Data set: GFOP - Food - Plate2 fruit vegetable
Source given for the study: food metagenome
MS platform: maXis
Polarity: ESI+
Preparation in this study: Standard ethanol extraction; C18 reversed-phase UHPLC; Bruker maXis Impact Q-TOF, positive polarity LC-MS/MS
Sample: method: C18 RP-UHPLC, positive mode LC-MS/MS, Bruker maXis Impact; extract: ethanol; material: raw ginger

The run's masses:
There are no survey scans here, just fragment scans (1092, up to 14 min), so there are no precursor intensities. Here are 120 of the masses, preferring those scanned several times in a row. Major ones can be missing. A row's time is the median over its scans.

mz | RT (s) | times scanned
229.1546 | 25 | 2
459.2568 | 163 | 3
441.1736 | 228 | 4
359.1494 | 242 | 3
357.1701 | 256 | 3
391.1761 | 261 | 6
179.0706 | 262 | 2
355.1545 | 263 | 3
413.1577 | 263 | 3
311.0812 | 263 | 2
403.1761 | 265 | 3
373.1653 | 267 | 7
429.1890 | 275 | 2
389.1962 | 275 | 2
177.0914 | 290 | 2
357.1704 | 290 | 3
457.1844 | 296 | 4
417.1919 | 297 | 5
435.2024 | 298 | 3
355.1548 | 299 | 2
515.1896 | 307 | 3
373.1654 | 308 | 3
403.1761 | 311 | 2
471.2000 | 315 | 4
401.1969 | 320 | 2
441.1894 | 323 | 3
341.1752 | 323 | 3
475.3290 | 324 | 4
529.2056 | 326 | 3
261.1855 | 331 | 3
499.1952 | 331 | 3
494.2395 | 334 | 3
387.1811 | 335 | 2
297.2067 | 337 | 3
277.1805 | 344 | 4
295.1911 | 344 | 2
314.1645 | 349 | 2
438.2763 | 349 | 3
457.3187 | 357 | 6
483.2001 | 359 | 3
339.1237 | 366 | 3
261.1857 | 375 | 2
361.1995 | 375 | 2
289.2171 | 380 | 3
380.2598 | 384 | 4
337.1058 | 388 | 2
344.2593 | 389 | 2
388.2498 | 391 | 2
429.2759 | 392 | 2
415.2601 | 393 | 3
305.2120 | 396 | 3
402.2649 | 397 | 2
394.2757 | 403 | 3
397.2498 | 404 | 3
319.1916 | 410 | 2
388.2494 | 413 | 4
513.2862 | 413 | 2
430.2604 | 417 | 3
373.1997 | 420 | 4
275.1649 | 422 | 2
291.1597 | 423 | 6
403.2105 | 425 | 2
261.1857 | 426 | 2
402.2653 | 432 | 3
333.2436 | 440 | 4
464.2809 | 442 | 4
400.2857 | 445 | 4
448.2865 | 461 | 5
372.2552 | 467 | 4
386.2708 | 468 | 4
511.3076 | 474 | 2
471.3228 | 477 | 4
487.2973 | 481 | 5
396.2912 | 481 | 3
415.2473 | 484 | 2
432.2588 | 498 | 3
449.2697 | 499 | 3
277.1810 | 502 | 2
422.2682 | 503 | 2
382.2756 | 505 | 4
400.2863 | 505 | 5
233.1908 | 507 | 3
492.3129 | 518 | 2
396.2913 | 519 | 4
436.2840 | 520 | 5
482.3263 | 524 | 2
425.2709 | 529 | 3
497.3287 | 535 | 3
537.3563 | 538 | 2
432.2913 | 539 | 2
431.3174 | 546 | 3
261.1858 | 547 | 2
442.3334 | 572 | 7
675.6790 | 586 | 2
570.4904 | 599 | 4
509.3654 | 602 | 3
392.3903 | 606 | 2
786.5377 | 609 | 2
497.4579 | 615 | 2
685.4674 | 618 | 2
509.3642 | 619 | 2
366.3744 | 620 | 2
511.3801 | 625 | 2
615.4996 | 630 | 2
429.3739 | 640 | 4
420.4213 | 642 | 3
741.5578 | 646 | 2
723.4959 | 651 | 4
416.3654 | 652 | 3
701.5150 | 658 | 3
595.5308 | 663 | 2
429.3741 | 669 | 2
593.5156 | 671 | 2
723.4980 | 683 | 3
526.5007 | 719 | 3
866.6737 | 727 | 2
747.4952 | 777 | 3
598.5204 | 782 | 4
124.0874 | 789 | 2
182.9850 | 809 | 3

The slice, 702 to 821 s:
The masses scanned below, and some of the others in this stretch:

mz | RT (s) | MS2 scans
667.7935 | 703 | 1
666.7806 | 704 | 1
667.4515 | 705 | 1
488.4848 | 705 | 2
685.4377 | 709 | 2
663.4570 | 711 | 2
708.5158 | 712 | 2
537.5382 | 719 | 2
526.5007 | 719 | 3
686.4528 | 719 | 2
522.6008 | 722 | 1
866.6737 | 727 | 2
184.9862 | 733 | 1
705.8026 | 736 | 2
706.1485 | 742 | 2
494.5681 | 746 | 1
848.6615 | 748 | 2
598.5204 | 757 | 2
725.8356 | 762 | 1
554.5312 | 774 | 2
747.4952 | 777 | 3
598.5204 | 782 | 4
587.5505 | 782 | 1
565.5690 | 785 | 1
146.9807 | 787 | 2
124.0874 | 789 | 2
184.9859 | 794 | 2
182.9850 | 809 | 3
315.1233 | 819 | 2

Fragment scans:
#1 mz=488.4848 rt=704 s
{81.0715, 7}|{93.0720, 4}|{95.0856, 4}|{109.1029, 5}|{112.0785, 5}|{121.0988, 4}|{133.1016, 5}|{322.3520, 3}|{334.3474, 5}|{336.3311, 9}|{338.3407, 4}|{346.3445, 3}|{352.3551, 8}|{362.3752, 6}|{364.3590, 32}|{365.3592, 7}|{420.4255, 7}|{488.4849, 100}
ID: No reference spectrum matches. Candidate ion formulas, none certain: C33H62NO+ 0.12. Small ions: 133.1016 C10H13+, 95.0856 C7H11+.

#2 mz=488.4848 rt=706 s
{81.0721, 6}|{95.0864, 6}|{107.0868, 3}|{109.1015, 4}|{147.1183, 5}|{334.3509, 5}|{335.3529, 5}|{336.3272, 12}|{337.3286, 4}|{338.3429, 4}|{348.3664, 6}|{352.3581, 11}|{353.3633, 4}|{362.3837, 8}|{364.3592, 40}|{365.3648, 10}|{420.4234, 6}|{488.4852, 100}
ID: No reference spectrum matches. Candidate ion formulas, none certain: C33H62NO+ 0.63. Assuming C33H62NO+: fragments: 364.3592 C24H46NO+, 352.3581 C23H46NO+, 338.3429 C22H44NO+, 336.3272 C22H42NO+, 109.1015 C8H13+, 95.0864 C7H11+. Losses from the precursor: C5H8 to 420.4234.

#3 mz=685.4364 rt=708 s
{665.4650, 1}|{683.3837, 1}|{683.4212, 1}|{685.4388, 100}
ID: Composition C42H63NaO4P+; not identified further. This ion alone may not settle the call.

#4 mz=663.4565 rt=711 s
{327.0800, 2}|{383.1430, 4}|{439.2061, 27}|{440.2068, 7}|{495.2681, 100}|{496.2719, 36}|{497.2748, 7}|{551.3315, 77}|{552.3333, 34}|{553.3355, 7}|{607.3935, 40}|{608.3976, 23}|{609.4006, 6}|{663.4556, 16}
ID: Putatively Tris(2,4-di-tert-butylphenyl)phosphate (C42H63O4P, [M+H]+): O(c1ccc(C(C)(C)C)cc1C(C)(C)C)P(=O)(Oc1ccc(C(C)(C)C)cc1C(C)(C)C)Oc1ccc(C(C)(C)C)cc1C(C)(C)C.
Assigned peaks:
383.1430 C22H24O4P+
439.2061 C26H32O4P+
495.2681 C30H40O4P+ loss of C12H24
551.3315 C34H48O4P+ loss of C8H16
607.3935 C38H56O4P+ loss of C4H8
663.4556 precursor

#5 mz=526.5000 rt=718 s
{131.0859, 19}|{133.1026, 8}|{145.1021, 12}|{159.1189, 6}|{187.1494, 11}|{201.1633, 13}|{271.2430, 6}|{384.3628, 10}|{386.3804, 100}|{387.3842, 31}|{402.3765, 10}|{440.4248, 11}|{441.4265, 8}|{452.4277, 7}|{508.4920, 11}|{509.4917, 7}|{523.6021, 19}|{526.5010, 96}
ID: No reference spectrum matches. No formula scored well. Small ions: 145.1021 C11H13+, 131.0859 C10H11+.

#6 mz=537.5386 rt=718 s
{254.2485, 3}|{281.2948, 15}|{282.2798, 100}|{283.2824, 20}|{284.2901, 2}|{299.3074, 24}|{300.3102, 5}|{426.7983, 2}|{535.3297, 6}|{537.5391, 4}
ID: [M+H]+ of C34H68N2O2; a weak lead is N-[2-(hexadecanoylamino)ethyl]hexadecanamide, CCCCCCCCCCCCCCCC(=O)NCCNC(=O)CCCCCCCCCCCCCCC or something close to it. Confidence 0.68. Likely class: Fatty Acyls.
Assigned peaks:
281.2948 C18H37N2+
282.2798 C18H36NO+
299.3074 C18H39N2O+
537.5391 precursor

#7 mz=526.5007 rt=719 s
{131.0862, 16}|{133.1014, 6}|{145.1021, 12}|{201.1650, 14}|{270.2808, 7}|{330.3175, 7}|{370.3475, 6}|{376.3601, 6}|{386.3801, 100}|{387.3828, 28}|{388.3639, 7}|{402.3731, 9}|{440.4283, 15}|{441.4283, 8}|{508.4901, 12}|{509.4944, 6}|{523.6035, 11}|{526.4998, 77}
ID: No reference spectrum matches. Candidate ion formulas, none certain: C36H64NO+ 0.86. If right, neutral C36H63NO, [M+H]+. Assuming C36H64NO+: assigned ions: 508.4901 C36H62N+, 440.4283 C31H54N+, 402.3731 C27H48NO+, 386.3801 C27H48N+, 376.3601 C25H46NO+, 370.3475 C26H44N+, 330.3175 C23H40N+, 270.2808 C17H36NO+, 201.1650 C15H21+, 145.1021 C11H13+, 133.1014 C10H13+, 131.0862 C10H11+. Losses from the precursor: H2O to 508.4901.

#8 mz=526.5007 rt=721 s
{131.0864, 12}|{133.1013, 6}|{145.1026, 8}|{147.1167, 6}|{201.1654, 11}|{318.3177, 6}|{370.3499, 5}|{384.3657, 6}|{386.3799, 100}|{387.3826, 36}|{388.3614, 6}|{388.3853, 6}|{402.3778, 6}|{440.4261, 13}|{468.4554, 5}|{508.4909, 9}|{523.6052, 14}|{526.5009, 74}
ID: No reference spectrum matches. No formula scored well. Small ions: 147.1167 C11H15+, 133.1013 C10H13+, 131.0864 C10H11+.

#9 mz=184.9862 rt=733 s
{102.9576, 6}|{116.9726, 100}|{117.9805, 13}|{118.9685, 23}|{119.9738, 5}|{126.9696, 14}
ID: Likely inorganic or metal-containing ion. Confidence 0.80.

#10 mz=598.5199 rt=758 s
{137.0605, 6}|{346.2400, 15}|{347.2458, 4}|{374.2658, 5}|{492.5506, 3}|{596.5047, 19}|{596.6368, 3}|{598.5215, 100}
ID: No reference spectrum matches. Candidate ion formulas, none certain: C39H68NO3+ 0.60. If right, neutral C39H67NO3, [M+H]+.

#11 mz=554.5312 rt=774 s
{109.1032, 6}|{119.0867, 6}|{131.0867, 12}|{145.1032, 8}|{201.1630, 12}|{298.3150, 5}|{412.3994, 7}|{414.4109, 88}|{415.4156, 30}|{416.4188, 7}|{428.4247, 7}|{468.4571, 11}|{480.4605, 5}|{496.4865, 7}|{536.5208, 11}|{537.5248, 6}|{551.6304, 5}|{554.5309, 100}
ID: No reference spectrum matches. No formula scored well. Losses from the precursor: H2O to 536.5208.

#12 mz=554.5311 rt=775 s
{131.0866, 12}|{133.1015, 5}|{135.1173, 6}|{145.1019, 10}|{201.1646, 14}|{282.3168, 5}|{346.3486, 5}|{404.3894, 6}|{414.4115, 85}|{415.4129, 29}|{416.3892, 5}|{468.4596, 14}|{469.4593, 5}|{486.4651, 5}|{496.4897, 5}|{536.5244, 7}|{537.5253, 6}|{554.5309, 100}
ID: Ion formula probably C38H68NO+. Confidence 0.65.
Assigned peaks:
131.0866 C10H11+
133.1015 C10H13+
135.1173 C10H15+
145.1019 C11H13+
201.1646 C15H21+
282.3168 C19H40N+
346.3486 C24H44N+
404.3894 C27H50NO+ loss of C11H18
414.4115 C29H52N+ loss of C9H16O
416.3892 C28H50NO+ loss of C10H18
468.4596 C33H58N+ loss of C5H10O
496.4897 C35H62N+ loss of C3H6O
554.5309 precursor

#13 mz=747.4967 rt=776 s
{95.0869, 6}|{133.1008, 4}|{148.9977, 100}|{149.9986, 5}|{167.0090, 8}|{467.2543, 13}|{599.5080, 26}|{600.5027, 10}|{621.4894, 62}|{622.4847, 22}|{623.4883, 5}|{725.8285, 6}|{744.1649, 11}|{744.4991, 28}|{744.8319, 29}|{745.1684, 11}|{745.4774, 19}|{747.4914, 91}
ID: Likely formula C41H73O8P ([M+Na]+, ion C41H73NaO8P+). Confidence 0.95.
Candidates for C41H73O8P [M+Na]+, with the chance of each:
CCCCCC=CCC=CCCCCCCCC(=O)OCC(COP(=O)(O)OCC)OC(=O)CCCCCCCC=CCC=CCCCCC, p=0.11
CCCCCC=CCC=CCC=CCC=CCCCC(=O)OC(COC(=O)CCCCCCCCCCCCCCC)COP(=O)(O)OCC, p=0.09
not listed, p=0.80
Assigned peaks:
133.1008 C10H13+
148.9977 C2H7NaO4P+
167.0090 C2H9NaO5P+
467.2543 C23H41NaO6P+
747.4914 precursor

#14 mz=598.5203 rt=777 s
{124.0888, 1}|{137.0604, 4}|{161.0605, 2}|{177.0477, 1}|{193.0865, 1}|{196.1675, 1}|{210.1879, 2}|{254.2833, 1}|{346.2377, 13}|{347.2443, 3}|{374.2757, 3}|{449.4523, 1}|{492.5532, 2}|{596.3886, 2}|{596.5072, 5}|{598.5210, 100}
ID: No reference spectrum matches. Candidate ion formulas, none certain: C39H68NO3+ 0.39.

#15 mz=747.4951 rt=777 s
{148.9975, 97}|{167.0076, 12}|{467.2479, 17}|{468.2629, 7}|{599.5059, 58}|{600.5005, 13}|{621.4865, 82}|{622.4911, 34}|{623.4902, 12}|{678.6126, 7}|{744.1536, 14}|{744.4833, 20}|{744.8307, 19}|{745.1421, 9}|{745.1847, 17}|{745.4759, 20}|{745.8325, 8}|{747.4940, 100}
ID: Likely formula C41H73O8P ([M+Na]+, ion C41H73NaO8P+). This scan alone may not settle the call. Confidence 0.89.
Candidates for C41H73O8P [M+Na]+, with the chance of each:
CCCCCC=CCC=CCCCCCCCC(=O)OCC(COP(=O)(O)OCC)OC(=O)CCCCCCCC=CCC=CCCCCC, p=0.09
CCCCCC=CCC=CCC=CCC=CCCCC(=O)OC(COC(=O)CCCCCCCCCCCCCCC)COP(=O)(O)OCC, p=0.07
not listed, p=0.84
Assigned peaks:
148.9975 C2H7NaO4P+
167.0076 C2H9NaO5P+
599.5059 C39H67O4+ loss of C2H6NaO4P
747.4940 precursor

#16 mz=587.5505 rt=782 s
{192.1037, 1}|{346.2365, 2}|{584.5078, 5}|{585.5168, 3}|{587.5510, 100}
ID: Composition C36H72N2NaO2+; not identified further. This ion alone may not settle the call.

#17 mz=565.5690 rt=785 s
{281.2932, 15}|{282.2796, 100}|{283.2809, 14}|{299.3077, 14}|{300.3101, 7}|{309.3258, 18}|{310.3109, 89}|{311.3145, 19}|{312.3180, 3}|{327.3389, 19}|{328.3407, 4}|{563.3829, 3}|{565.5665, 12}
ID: Likely formula C36H72N2O2 ([M+H]+, ion C36H73N2O2+). Confidence 0.99.
Candidates for C36H72N2O2 [M+H]+, with the chance of each:
N-[2-(hexadecanoylamino)ethyl]octadecanamide, CCCCCCCCCCCCCCCCCC(=O)NCCNC(=O)CCCCCCCCCCCCCCC, p=0.61
not listed, p=0.39
Assigned peaks:
282.2796 C18H36NO+
299.3077 C18H39N2O+
310.3109 C20H40NO+
327.3389 C20H43N2O+
565.5665 precursor

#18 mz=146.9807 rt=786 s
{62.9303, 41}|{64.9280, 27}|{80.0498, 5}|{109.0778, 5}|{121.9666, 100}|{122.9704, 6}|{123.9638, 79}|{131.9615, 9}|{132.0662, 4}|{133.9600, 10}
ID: Likely inorganic or metal-containing ion. Confidence 0.80.

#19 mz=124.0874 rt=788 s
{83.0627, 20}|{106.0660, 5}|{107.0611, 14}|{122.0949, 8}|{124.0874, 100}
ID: Composition C6H10N3+; not identified further. This scan alone may not settle the call.

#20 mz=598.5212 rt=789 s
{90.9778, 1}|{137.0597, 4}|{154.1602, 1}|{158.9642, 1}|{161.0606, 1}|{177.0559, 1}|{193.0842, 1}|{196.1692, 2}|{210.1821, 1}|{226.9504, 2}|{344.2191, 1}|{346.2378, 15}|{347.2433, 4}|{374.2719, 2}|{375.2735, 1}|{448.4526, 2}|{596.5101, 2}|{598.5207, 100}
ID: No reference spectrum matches. Candidate ion formulas, none certain: C39H68NO3+ 0.71. Assuming C39H68NO3+: assigned product ions: 448.4526 C30H58NO+, 346.2378 C21H32NO3+, 196.1692 C12H22NO+, 177.0559 C10H9O3+, 161.0606 C10H9O2+, 154.1602 C10H20N+.

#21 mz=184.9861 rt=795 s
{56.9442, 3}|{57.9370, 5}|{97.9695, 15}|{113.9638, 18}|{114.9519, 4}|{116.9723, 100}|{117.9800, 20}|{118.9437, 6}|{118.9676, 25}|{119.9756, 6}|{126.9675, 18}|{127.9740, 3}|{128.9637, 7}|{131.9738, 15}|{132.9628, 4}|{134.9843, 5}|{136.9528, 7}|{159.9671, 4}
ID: Likely inorganic or metal-containing ion. Confidence 0.80.

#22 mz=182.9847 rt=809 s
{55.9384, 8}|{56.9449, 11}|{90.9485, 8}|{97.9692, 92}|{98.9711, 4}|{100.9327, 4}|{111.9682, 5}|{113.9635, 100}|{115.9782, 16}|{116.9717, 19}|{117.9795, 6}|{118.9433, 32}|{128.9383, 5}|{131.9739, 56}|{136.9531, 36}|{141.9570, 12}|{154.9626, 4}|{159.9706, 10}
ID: Likely inorganic or metal-containing ion. Confidence 0.80.

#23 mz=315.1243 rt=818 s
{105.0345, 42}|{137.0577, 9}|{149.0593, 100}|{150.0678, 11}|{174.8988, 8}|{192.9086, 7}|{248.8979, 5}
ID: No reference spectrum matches. No formula scored well.

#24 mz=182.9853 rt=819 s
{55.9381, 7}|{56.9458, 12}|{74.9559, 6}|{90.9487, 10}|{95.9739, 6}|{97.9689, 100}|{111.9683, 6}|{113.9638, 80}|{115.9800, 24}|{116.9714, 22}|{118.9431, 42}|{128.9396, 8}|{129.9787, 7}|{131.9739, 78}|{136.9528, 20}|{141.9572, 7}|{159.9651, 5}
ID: Likely inorganic or metal-containing ion. Confidence 0.80.

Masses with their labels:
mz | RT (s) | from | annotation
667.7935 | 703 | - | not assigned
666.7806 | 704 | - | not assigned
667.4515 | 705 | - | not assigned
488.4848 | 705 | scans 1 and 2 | not assigned
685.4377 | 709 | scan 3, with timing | probably [M+Na]+ of the molecule that gives 663.4570 (putatively Tris(2,4-di-tert-butylphenyl)phosphate), usually a lab contaminant
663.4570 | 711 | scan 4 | putatively Tris(2,4-di-tert-butylphenyl)phosphate, C42H63O4P [M+H]+, usually a lab contaminant
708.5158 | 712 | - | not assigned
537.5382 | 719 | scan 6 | tentatively N-[2-(hexadecanoylamino)ethyl]hexadecanamide or an isomer, C34H68N2O2 [M+H]+, usually a lab contaminant
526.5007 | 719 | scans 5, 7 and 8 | not assigned
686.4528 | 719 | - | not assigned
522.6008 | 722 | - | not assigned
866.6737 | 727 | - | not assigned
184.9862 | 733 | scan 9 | probably an inorganic or metal-containing ion
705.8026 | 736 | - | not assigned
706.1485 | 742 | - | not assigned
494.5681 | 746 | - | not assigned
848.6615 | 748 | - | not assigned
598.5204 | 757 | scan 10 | not assigned
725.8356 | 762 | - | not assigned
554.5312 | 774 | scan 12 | tentatively C38H68NO+
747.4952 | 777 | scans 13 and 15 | probably C41H73O8P [M+Na]+
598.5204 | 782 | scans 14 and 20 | not assigned
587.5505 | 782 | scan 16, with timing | probably [M+Na]+ of the molecule that gives 565.5690 (C36H72N2O2)
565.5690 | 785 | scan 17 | probably C36H72N2O2 [M+H]+
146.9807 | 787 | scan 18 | probably an inorganic or metal-containing ion
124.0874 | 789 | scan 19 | probably C6H10N3+
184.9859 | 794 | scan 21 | probably an inorganic or metal-containing ion
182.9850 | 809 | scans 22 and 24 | probably an inorganic or metal-containing ion
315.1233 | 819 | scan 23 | not assigned

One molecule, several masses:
- At 711 s, 2 masses probably come from one molecule, putatively Tris(2,4-di-tert-butylphenyl)phosphate (C42H63O4P), usually a lab contaminant: 663.4570 [M+H]+ and 685.4377 [M+Na]+.
- At 785 s, 2 masses probably come from one molecule, C36H72N2O2: 565.5690 [M+H]+ and 587.5505 [M+Na]+.